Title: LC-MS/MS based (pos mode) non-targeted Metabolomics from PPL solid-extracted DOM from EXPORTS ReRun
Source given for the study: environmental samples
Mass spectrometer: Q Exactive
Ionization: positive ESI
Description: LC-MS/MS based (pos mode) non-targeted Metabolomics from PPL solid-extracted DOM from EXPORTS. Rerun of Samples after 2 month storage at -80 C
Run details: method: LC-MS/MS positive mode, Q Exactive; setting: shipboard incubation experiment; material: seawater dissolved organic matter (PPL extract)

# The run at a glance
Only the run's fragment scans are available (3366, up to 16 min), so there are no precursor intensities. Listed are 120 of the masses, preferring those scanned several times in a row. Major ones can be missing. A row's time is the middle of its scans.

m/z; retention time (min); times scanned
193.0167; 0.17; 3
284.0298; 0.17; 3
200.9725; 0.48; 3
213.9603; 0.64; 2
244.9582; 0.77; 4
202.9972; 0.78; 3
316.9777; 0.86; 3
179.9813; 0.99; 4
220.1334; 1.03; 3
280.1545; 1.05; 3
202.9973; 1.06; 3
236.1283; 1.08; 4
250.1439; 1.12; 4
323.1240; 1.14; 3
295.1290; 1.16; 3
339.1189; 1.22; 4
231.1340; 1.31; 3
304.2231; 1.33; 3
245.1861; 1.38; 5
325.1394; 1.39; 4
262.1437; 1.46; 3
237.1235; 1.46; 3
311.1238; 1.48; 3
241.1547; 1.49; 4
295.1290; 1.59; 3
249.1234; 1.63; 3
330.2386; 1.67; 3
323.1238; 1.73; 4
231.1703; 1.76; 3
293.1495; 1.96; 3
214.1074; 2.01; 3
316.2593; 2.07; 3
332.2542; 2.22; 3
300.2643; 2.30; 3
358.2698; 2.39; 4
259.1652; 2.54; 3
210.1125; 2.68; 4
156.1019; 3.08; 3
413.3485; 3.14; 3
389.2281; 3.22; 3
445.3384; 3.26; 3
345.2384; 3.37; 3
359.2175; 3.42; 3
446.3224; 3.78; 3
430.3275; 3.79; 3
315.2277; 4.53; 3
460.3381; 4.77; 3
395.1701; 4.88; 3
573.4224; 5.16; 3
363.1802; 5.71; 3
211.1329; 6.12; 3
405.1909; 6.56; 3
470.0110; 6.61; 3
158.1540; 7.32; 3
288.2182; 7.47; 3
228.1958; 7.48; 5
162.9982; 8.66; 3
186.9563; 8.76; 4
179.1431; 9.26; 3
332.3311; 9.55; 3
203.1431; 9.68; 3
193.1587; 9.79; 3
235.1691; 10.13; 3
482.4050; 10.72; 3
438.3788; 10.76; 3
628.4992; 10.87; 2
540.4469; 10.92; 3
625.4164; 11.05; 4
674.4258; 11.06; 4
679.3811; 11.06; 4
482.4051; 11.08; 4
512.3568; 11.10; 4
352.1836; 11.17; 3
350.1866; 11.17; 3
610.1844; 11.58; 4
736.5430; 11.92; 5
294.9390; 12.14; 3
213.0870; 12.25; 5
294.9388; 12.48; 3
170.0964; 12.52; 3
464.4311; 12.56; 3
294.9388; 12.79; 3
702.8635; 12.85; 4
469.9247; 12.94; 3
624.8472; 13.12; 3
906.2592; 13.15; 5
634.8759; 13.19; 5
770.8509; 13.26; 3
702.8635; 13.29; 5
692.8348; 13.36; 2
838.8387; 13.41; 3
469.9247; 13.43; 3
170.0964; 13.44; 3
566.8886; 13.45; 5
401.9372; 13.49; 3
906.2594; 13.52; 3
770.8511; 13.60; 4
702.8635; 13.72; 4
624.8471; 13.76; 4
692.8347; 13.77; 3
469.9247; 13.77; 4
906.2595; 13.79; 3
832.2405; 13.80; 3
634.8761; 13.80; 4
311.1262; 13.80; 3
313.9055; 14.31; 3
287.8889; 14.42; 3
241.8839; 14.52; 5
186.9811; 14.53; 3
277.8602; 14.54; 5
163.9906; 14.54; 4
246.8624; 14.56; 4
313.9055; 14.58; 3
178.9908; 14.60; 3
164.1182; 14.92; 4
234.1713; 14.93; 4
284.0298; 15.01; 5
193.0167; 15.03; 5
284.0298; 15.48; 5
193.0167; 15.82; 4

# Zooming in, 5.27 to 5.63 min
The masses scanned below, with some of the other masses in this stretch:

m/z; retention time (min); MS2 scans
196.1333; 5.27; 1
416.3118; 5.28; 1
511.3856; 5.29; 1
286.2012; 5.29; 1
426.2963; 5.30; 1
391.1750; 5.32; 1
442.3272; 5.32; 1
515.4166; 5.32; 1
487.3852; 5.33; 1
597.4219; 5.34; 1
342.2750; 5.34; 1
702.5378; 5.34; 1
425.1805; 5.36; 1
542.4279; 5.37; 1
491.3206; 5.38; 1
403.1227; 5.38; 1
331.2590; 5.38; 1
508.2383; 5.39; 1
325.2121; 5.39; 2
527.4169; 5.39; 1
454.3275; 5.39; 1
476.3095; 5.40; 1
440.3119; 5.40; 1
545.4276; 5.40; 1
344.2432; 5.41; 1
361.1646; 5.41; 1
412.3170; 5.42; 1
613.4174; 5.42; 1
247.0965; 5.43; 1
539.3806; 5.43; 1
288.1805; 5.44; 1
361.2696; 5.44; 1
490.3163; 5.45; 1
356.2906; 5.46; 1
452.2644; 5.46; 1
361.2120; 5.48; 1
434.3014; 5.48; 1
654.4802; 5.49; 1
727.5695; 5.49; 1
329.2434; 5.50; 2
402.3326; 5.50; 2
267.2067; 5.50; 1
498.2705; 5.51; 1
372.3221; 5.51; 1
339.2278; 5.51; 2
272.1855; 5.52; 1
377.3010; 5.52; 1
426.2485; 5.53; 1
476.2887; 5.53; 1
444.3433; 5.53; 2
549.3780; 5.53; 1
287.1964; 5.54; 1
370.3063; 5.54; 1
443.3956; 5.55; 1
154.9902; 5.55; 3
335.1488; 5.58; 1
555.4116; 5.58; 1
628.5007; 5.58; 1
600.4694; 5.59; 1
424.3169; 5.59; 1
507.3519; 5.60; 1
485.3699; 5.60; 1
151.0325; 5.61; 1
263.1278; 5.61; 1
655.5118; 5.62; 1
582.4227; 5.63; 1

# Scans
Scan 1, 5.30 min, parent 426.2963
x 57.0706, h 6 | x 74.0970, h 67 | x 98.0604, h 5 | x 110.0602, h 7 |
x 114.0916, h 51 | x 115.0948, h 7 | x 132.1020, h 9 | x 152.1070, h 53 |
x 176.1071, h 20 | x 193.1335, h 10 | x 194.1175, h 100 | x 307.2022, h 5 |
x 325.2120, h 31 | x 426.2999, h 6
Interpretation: Candidate ion formulas, none certain: C22H40N3O5+, score 0.72. The first would be C22H39N3O5 as [M+H]+. If C22H40N3O5+: assigned product ions: 325.2120 C17H29N2O4+, 307.2022 C17H27N2O3+, 194.1175 C11H16NO2+, 193.1335 C11H17N2O+, 176.1071 C11H14NO+, 152.1070 C9H14NO+, 132.1020 C6H14NO2+, 114.0916 C6H12NO+, 110.0602 C6H8NO+, 98.0604 C5H8NO+, 74.0970 C4H12N+, 57.0706 C4H9+.

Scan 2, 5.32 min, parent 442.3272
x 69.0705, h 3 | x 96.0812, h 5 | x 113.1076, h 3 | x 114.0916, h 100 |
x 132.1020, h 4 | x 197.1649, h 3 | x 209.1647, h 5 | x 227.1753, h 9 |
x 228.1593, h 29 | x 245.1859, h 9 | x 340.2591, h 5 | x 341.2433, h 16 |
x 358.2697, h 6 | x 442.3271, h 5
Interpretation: Likely formula C23H43N3O5 ([M+H]+, ion C23H44N3O5+).
Assigned peaks: 96.0812: C6H10N+; 114.0916: C6H12NO+; 132.1020: C6H14NO2+; 209.1647: C12H21N2O+; 227.1753: C12H23N2O2+; 228.1593: C12H22NO3+; 245.1859: C12H25N2O3+; 341.2433: C18H33N2O4+; 442.3271: C23H44N3O5+ precursor

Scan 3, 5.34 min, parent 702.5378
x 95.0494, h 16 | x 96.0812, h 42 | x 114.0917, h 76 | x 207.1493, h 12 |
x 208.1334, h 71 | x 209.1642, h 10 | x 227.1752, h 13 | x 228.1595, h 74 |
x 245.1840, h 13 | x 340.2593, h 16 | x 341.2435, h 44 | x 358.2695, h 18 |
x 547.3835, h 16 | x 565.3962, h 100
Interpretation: By mass alone: 114.0917 C6H12NO+, 96.0812 C6H10N+, 95.0494 C6H7O+.

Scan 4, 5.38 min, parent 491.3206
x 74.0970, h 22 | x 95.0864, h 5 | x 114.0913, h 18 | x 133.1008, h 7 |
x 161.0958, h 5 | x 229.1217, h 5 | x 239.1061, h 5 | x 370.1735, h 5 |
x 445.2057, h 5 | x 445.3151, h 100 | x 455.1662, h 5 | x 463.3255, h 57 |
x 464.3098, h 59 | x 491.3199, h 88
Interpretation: Likely formula C24H44N4O5 ([M+Na]+, ion C24H44N4NaO5+). Another ion of the same compound would help confirm this.
Assigned peaks: 74.0970: C4H12N+; 95.0864: C7H11+; 114.0913: C6H12NO+; 133.1008: C10H13+; 161.0958: C11H13O+; 445.3151: C23H42N4NaO3+ loss of CH2O2; 463.3255: C23H44N4NaO4+ loss of CO; 464.3098: C23H43N3NaO5+ loss of HCN; 491.3199: C24H44N4NaO5+ precursor

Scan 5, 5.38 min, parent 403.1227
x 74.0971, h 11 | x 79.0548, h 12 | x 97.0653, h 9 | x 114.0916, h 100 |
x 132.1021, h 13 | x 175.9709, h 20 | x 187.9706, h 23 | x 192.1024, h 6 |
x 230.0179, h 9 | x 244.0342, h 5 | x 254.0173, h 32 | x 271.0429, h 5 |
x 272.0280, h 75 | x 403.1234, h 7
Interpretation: By mass alone: 132.1021 C6H14NO2+, 114.0916 C6H12NO+, 97.0653 C6H9O+, 79.0548 C6H7+, 74.0971 C4H12N+.

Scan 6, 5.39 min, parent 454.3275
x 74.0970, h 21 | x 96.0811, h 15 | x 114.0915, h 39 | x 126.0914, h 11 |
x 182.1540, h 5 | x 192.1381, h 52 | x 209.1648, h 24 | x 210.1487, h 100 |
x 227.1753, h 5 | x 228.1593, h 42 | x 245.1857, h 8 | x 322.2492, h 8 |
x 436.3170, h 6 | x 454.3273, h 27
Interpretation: Likely formula C24H43N3O5 ([M+H]+, ion C24H44N3O5+).
Possible structures for C24H43N3O5 [M+H]+ (probability): O=C1CCCCCNC(=O)CCCCCOC(=O)CCCCCNC(=O)CCCCCN1 (in silico), p=0.10; not listed, p=0.90
Assigned peaks: 74.0970: C4H12N+; 96.0811: C6H10N+; 114.0915: C6H12NO+; 126.0914: C7H12NO+; 182.1540: C11H20NO+; 192.1381: C12H18NO+; 209.1648: C12H21N2O+; 210.1487: C12H20NO2+; 227.1753: C12H23N2O2+; 228.1593: C12H22NO3+; 245.1857: C12H25N2O3+; 322.2492: C18H32N3O2+; 436.3170: C24H42N3O4+ loss of H2O; 454.3273: C24H44N3O5+ precursor

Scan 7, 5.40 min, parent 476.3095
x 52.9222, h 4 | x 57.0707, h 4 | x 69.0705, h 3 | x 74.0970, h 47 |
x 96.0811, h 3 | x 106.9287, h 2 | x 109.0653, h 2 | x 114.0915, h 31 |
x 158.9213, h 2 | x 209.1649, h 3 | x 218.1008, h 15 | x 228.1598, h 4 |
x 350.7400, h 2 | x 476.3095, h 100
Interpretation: Appears at about the same time as scan 6, and the two masses fit one molecule, C24H43N3O5, as [M+H]+ there and [M+Na]+ here. The ion is then C24H43N3NaO5+.
Assigned peaks: 57.0707: C4H9+; 69.0705: C5H9+; 74.0970: C4H12N+; 96.0811: C6H10N+; 109.0653: C7H9O+; 114.0915: C6H12NO+; 209.1649: C12H21N2O+; 218.1008: C7H17NNaO5+; 228.1598: C12H22NO3+; 476.3095: C24H43N3NaO5+ precursor

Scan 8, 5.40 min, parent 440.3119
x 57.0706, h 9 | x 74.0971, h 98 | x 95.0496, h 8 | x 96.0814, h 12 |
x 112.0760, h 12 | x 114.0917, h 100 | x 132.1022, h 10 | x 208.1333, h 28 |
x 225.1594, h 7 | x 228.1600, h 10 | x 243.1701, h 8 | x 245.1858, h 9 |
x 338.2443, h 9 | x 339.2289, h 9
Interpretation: Tentative composition C23H42N3O5+.
Assigned peaks: 57.0706: C4H9+; 74.0971: C4H12N+; 95.0496: C6H7O+; 96.0814: C6H10N+; 112.0760: C6H10NO+; 114.0917: C6H12NO+; 132.1022: C6H14NO2+; 208.1333: C12H18NO2+; 225.1594: C12H21N2O2+; 228.1600: C12H22NO3+; 243.1701: C12H23N2O3+; 245.1858: C12H25N2O3+; 338.2443: C18H32N3O3+; 339.2289: C18H31N2O4+

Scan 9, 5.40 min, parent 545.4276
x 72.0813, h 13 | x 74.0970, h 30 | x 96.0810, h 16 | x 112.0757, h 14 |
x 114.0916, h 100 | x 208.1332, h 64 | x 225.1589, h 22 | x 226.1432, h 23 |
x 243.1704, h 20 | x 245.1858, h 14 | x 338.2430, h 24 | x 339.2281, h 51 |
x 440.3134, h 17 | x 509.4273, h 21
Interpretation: By mass alone: 114.0916 C6H12NO+, 112.0757 C6H10NO+, 96.0810 C6H10N+, 74.0970 C4H12N+, 72.0813 C4H10N+.

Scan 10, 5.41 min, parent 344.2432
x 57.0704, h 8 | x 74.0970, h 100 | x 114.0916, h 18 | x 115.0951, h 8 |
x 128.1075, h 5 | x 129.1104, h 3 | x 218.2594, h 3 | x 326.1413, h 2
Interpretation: Composition C18H34NO5+; not identified further. This scan alone may not settle the call.
Assigned peaks: 57.0704: C4H9+; 74.0970: C4H12N+; 114.0916: C6H12NO+; 128.1075: C7H14NO+

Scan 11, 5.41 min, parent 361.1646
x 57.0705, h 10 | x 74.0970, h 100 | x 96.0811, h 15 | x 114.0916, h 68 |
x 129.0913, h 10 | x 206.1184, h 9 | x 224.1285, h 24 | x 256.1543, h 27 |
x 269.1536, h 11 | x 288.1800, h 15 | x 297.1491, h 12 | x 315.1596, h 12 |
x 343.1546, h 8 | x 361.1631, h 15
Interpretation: Likely formula C20H24O6 ([M+H]+, ion C20H25O6+). Much of the strong signal is not assigned to this ion.

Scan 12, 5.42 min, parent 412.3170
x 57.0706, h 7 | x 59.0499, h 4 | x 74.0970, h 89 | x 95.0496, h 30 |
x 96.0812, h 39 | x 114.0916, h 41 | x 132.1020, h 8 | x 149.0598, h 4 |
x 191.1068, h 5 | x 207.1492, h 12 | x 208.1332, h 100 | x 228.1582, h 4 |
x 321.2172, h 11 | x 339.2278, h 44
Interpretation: Candidate ion formulas, none certain: C22H42N3O4+, score 0.60. The first would be C22H41N3O4 as [M+H]+. If C22H42N3O4+: assigned ions: 339.2278 C18H31N2O4+, 208.1332 C12H18NO2+, 207.1492 C12H19N2O+, 191.1068 C12H15O2+, 149.0598 C9H9O2+, 132.1020 C6H14NO2+, 114.0916 C6H12NO+, 96.0812 C6H10N+, 95.0496 C6H7O+, 74.0970 C4H12N+, 57.0706 C4H9+.

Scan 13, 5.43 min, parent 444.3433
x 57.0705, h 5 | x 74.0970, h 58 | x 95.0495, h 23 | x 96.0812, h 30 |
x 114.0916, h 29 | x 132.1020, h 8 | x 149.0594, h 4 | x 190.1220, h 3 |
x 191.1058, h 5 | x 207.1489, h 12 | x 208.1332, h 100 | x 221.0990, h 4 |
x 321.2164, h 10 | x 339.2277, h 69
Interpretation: By mass alone: 132.1020 C6H14NO2+, 114.0916 C6H12NO+, 96.0812 C6H10N+, 95.0495 C6H7O+, 74.0970 C4H12N+, 57.0705 C4H9+. Candidate ion formulas, none certain: C23H46N3O5+, score 0.34.

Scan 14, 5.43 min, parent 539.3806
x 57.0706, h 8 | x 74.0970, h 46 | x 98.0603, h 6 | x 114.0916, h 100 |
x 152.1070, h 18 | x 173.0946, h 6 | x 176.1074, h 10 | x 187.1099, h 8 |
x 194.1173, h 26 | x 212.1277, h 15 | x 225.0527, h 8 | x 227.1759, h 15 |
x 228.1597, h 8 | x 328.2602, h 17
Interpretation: By mass alone: 152.1070 C9H14NO+, 114.0916 C6H12NO+, 98.0603 C5H8NO+, 74.0970 C4H12N+.

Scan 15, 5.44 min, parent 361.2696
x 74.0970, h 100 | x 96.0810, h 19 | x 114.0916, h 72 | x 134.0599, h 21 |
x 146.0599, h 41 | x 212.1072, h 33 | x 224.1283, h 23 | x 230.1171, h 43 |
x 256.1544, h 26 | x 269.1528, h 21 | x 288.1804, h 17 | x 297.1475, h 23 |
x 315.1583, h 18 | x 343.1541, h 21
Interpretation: By mass alone: 146.0599 C9H8NO+, 134.0599 C8H8NO+, 114.0916 C6H12NO+, 96.0810 C6H10N+, 74.0970 C4H12N+.

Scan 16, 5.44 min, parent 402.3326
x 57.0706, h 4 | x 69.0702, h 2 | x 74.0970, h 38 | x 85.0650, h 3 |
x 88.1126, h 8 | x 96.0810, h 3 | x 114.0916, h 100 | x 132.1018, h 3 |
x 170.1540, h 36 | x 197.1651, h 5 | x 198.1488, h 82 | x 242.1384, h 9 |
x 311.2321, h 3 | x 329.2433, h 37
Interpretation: By mass alone: 170.1540 C10H20NO+, 114.0916 C6H12NO+, 88.1126 C5H14N+, 74.0970 C4H12N+. Candidate ion formulas, none certain: C21H44N3O4+, score 0.12.

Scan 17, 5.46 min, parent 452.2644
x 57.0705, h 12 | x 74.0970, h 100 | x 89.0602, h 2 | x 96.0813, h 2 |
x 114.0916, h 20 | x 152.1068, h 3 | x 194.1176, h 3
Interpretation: By mass alone: 114.0916 C6H12NO+, 74.0970 C4H12N+. Candidate ion formulas, none certain: C24H38NO7+, score 0.85.

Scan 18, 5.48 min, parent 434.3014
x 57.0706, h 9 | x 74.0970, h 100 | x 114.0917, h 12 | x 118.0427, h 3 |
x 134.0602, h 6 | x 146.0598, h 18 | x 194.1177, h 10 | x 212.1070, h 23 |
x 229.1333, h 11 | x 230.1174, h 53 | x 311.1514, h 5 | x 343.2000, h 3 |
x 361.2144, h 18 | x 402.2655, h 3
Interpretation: By mass alone: 114.0917 C6H12NO+, 74.0970 C4H12N+.

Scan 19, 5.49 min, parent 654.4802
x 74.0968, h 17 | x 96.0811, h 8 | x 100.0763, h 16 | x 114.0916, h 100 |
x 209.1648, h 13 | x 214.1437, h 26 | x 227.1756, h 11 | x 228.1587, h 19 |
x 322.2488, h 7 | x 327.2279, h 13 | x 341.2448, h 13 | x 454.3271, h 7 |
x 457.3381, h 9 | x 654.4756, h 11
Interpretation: Tentative composition C34H64N5O7+.
Assigned peaks: 74.0968: C4H12N+; 96.0811: C6H10N+; 100.0763: C5H10NO+; 114.0916: C6H12NO+; 209.1648: C12H21N2O+; 214.1437: C11H20NO3+; 227.1756: C12H23N2O2+; 322.2488: C18H32N3O2+; 327.2279: C17H31N2O4+; 341.2448: C18H33N2O4+; 457.3381: C23H45N4O5+; 654.4756: C34H64N5O7+ precursor

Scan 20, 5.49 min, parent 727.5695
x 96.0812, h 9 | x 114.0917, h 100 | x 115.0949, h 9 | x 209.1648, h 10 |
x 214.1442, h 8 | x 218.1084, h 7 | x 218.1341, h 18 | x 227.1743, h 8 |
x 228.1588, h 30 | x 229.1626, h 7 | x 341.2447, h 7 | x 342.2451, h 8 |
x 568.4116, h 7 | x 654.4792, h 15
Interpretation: By mass alone: 114.0917 C6H12NO+, 96.0812 C6H10N+.

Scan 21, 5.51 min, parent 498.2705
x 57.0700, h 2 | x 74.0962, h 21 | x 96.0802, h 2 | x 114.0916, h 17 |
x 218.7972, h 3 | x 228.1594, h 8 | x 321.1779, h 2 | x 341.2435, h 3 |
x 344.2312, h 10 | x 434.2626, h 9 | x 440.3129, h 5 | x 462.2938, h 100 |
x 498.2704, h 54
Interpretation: Neutral losses: HCl to 462.2938. By mass alone: 114.0916 C6H12NO+, 74.0962 C4H12N+.

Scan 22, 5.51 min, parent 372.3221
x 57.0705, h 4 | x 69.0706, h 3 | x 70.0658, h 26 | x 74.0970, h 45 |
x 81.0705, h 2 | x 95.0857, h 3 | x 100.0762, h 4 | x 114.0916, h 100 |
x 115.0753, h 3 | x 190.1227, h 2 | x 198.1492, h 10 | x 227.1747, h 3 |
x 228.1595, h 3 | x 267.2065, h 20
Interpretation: By mass alone: 114.0916 C6H12NO+, 74.0970 C4H12N+, 70.0658 C4H8N+. Candidate ion formulas, none certain: C20H42N3O3+, score 0.48.

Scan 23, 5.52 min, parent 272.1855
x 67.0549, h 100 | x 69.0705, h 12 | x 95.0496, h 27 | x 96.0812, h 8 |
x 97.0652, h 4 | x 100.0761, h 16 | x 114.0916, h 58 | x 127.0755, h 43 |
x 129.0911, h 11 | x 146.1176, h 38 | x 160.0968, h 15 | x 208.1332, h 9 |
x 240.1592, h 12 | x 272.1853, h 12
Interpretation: Likely formula C14H25NO4 ([M+H]+, ion C14H26NO4+). Likely class: Fatty Acyls.
Assigned peaks: 67.0549: C5H7+; 69.0705: C5H9+; 95.0496: C6H7O+; 96.0812: C6H10N+; 97.0652: C6H9O+; 100.0761: C5H10NO+; 114.0916: C6H12NO+; 127.0755: C7H11O2+; 129.0911: C7H13O2+; 146.1176: C7H16NO2+; 160.0968: C7H14NO3+; 208.1332: C12H18NO2+; 240.1592: C13H22NO3+ loss of CH4O; 272.1853: C14H26NO4+ precursor

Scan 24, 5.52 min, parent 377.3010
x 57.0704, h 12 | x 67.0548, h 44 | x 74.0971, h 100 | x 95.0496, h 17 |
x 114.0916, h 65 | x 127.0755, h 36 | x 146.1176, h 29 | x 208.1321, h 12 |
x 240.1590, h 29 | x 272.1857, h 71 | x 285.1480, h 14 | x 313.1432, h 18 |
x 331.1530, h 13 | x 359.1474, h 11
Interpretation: By mass alone: 146.1176 C7H16NO2+, 127.0755 C7H11O2+, 114.0916 C6H12NO+, 95.0496 C6H7O+, 74.0971 C4H12N+, 67.0548 C5H7+, 57.0704 C4H9+. Candidate ion formulas, none certain: C19H41N2O5+, score 0.46.

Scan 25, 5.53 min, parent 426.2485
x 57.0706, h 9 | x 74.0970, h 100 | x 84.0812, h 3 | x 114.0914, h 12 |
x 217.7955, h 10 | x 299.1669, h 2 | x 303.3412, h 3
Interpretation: By mass alone: 114.0914 C6H12NO+, 74.0970 C4H12N+. Candidate ion formulas, none certain: C22H36NO7+, score 0.70.

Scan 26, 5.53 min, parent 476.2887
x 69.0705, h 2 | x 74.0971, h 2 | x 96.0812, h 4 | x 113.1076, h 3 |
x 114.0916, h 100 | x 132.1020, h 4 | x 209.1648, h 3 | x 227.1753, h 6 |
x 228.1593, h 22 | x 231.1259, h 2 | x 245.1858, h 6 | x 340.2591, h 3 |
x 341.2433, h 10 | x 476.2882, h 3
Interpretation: Tentative composition C23H43ClN3O5+.
Possible structures for C23H42ClN3O5 [M+H]+ (probability): O=C(O)CCCCCNC(=O)CCCCCNC(=O)CCCCCNC(=O)CCCCCl (in silico), p=0.15; not listed, p=0.85
Assigned peaks: 96.0812: C6H10N+; 114.0916: C6H12NO+; 132.1020: C6H14NO2+; 227.1753: C12H23N2O2+; 228.1593: C12H22NO3+; 245.1858: C12H25N2O3+; 341.2433: C18H33N2O4+; 476.2882: C23H43ClN3O5+ precursor

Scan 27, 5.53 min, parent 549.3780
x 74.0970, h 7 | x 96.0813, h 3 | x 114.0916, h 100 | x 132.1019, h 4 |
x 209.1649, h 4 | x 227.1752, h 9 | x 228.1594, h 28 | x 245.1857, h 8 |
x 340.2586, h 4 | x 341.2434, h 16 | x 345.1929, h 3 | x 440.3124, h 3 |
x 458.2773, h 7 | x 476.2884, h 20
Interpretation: By mass alone: 114.0916 C6H12NO+, 74.0970 C4H12N+.

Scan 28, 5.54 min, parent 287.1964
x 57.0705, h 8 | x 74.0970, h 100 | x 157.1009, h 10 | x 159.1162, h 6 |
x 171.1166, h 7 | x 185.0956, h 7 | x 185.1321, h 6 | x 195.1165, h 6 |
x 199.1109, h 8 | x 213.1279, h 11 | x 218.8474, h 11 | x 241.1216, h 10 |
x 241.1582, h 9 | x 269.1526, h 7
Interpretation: By mass alone: 74.0970 C4H12N+, 57.0705 C4H9+.

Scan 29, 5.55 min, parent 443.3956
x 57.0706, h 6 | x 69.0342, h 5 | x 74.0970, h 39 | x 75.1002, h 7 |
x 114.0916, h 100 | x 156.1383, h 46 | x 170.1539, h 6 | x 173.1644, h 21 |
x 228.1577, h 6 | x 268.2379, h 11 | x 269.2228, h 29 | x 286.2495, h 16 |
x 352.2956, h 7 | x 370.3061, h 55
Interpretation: By mass alone: 170.1539 C10H20NO+, 156.1383 C9H18NO+, 114.0916 C6H12NO+, 74.0970 C4H12N+.

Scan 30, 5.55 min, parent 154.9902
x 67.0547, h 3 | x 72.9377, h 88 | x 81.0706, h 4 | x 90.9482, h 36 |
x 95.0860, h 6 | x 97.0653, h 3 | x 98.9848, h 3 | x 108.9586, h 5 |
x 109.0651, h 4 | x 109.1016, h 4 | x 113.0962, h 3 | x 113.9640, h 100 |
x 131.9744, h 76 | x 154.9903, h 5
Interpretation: Reads as inorganic or metal-containing ion.

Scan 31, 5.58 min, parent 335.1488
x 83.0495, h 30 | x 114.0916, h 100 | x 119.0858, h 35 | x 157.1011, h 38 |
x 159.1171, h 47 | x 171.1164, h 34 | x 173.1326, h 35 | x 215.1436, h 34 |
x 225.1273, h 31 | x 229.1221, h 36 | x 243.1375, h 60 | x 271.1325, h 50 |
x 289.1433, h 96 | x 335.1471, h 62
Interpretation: Neutral losses: CH2O2 to 289.1433, CH2O2 + H2O to 271.1325, C6H8O6 to 159.1171. By mass alone: 173.1326 C13H17+, 159.1171 C12H15+, 157.1011 C12H13+, 119.0858 C9H11+, 114.0916 C6H12NO+, 83.0495 C5H7O+.

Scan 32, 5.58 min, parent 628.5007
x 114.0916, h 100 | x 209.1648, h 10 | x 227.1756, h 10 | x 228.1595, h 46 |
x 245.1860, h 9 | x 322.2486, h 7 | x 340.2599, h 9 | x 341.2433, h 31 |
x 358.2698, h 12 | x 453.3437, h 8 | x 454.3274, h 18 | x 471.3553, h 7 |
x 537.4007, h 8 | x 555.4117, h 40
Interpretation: By mass alone: 114.0916 C6H12NO+.

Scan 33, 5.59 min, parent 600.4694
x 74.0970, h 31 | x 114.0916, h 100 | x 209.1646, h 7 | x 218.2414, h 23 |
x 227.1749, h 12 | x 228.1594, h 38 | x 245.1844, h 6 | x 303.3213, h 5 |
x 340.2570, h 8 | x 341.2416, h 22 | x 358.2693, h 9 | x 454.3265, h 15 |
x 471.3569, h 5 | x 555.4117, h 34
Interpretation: Neutral losses: C2H7N to 555.4117. By mass alone: 114.0916 C6H12NO+, 74.0970 C4H12N+.

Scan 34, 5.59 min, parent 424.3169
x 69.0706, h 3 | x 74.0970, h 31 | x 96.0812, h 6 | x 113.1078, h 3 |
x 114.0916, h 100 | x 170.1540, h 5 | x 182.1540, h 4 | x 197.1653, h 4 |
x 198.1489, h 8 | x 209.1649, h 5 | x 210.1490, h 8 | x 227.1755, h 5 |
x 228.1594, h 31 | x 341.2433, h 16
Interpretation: Tentative composition C23H42N3O4+. Another ion of the same compound would help confirm this.
Assigned peaks: 74.0970: C4H12N+; 96.0812: C6H10N+; 114.0916: C6H12NO+; 170.1540: C10H20NO+; 182.1540: C11H20NO+; 197.1653: C11H21N2O+; 198.1489: C11H20NO2+; 209.1649: C12H21N2O+; 210.1490: C12H20NO2+; 227.1755: C12H23N2O2+; 228.1594: C12H22NO3+; 341.2433: C18H33N2O4+ loss of C5H9N

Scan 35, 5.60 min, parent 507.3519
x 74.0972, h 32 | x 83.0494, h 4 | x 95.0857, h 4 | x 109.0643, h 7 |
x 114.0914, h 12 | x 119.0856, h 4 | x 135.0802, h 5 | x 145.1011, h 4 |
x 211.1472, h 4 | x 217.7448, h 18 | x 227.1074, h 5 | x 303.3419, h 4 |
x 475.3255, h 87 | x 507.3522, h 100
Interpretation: By mass alone: 114.0914 C6H12NO+, 83.0494 C5H7O+.

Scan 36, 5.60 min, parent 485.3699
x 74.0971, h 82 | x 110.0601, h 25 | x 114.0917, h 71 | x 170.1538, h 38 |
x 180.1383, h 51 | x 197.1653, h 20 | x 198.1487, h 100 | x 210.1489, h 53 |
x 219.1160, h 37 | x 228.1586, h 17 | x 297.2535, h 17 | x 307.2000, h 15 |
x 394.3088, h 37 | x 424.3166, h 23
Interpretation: Tentative composition C25H49N4O5+. The call may need more than this one scan.
Assigned peaks: 74.0971: C4H12N+; 110.0601: C6H8NO+; 114.0917: C6H12NO+; 170.1538: C10H20NO+; 180.1383: C11H18NO+; 197.1653: C11H21N2O+; 198.1487: C11H20NO2+; 210.1489: C12H20NO2+; 297.2535: C17H33N2O2+

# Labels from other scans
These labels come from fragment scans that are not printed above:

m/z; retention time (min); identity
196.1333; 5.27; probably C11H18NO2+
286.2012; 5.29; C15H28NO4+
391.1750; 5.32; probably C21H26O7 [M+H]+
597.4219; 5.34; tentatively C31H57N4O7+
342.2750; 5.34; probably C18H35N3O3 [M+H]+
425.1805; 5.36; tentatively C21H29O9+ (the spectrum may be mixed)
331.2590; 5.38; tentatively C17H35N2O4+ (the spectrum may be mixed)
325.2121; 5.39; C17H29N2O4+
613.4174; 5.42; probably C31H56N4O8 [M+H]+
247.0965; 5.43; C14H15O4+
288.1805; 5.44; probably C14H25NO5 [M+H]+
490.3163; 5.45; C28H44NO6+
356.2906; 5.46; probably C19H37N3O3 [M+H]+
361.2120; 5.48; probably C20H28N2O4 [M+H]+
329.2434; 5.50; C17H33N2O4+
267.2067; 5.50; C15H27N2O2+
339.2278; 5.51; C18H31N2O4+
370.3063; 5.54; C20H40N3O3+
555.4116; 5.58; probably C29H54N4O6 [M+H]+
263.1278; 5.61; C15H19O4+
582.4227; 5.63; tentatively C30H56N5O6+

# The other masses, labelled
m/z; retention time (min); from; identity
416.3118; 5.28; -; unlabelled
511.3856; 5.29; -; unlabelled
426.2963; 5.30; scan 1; unlabelled
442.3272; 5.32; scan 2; probably C23H43N3O5 [M+H]+
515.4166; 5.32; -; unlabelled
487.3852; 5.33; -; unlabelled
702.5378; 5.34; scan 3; unlabelled
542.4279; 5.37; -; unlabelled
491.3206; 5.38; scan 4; probably C24H44N4O5 [M+Na]+
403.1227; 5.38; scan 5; unlabelled
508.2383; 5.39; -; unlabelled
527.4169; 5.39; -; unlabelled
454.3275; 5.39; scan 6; probably C24H43N3O5 [M+H]+
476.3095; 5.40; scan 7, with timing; probably [M+Na]+ of the molecule that gives 454.3275 (C24H43N3O5)
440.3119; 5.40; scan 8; tentatively C23H42N3O5+
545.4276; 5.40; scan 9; unlabelled
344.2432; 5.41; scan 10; probably C18H34NO5+
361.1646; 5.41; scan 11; probably C20H24O6 [M+H]+ (the spectrum may be mixed)
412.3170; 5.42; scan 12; unlabelled
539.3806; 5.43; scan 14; unlabelled
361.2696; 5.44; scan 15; unlabelled
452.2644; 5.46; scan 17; unlabelled
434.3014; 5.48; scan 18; unlabelled
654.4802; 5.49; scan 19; tentatively C34H64N5O7+
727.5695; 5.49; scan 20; unlabelled
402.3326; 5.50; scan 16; unlabelled
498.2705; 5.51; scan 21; unlabelled
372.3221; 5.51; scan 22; unlabelled
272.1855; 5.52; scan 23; probably C14H25NO4 [M+H]+
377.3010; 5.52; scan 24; unlabelled
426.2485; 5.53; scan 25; unlabelled
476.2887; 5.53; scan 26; tentatively C23H43ClN3O5+
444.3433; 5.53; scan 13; unlabelled
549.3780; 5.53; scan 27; unlabelled
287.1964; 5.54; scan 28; unlabelled
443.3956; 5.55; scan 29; unlabelled
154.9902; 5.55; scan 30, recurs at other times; probably an inorganic or metal-containing ion (perhaps background, or a peak's tail)
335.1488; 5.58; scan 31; unlabelled
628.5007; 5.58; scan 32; unlabelled
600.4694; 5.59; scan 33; unlabelled
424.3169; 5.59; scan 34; tentatively C23H42N3O4+
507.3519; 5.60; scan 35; unlabelled
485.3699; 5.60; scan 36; tentatively C25H49N4O5+
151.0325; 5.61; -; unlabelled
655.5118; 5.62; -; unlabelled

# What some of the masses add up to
- At 5.39 min, 2 masses probably come from one molecule, C24H43N3O5: 454.3275 [M+H]+ and 476.3095 [M+Na]+.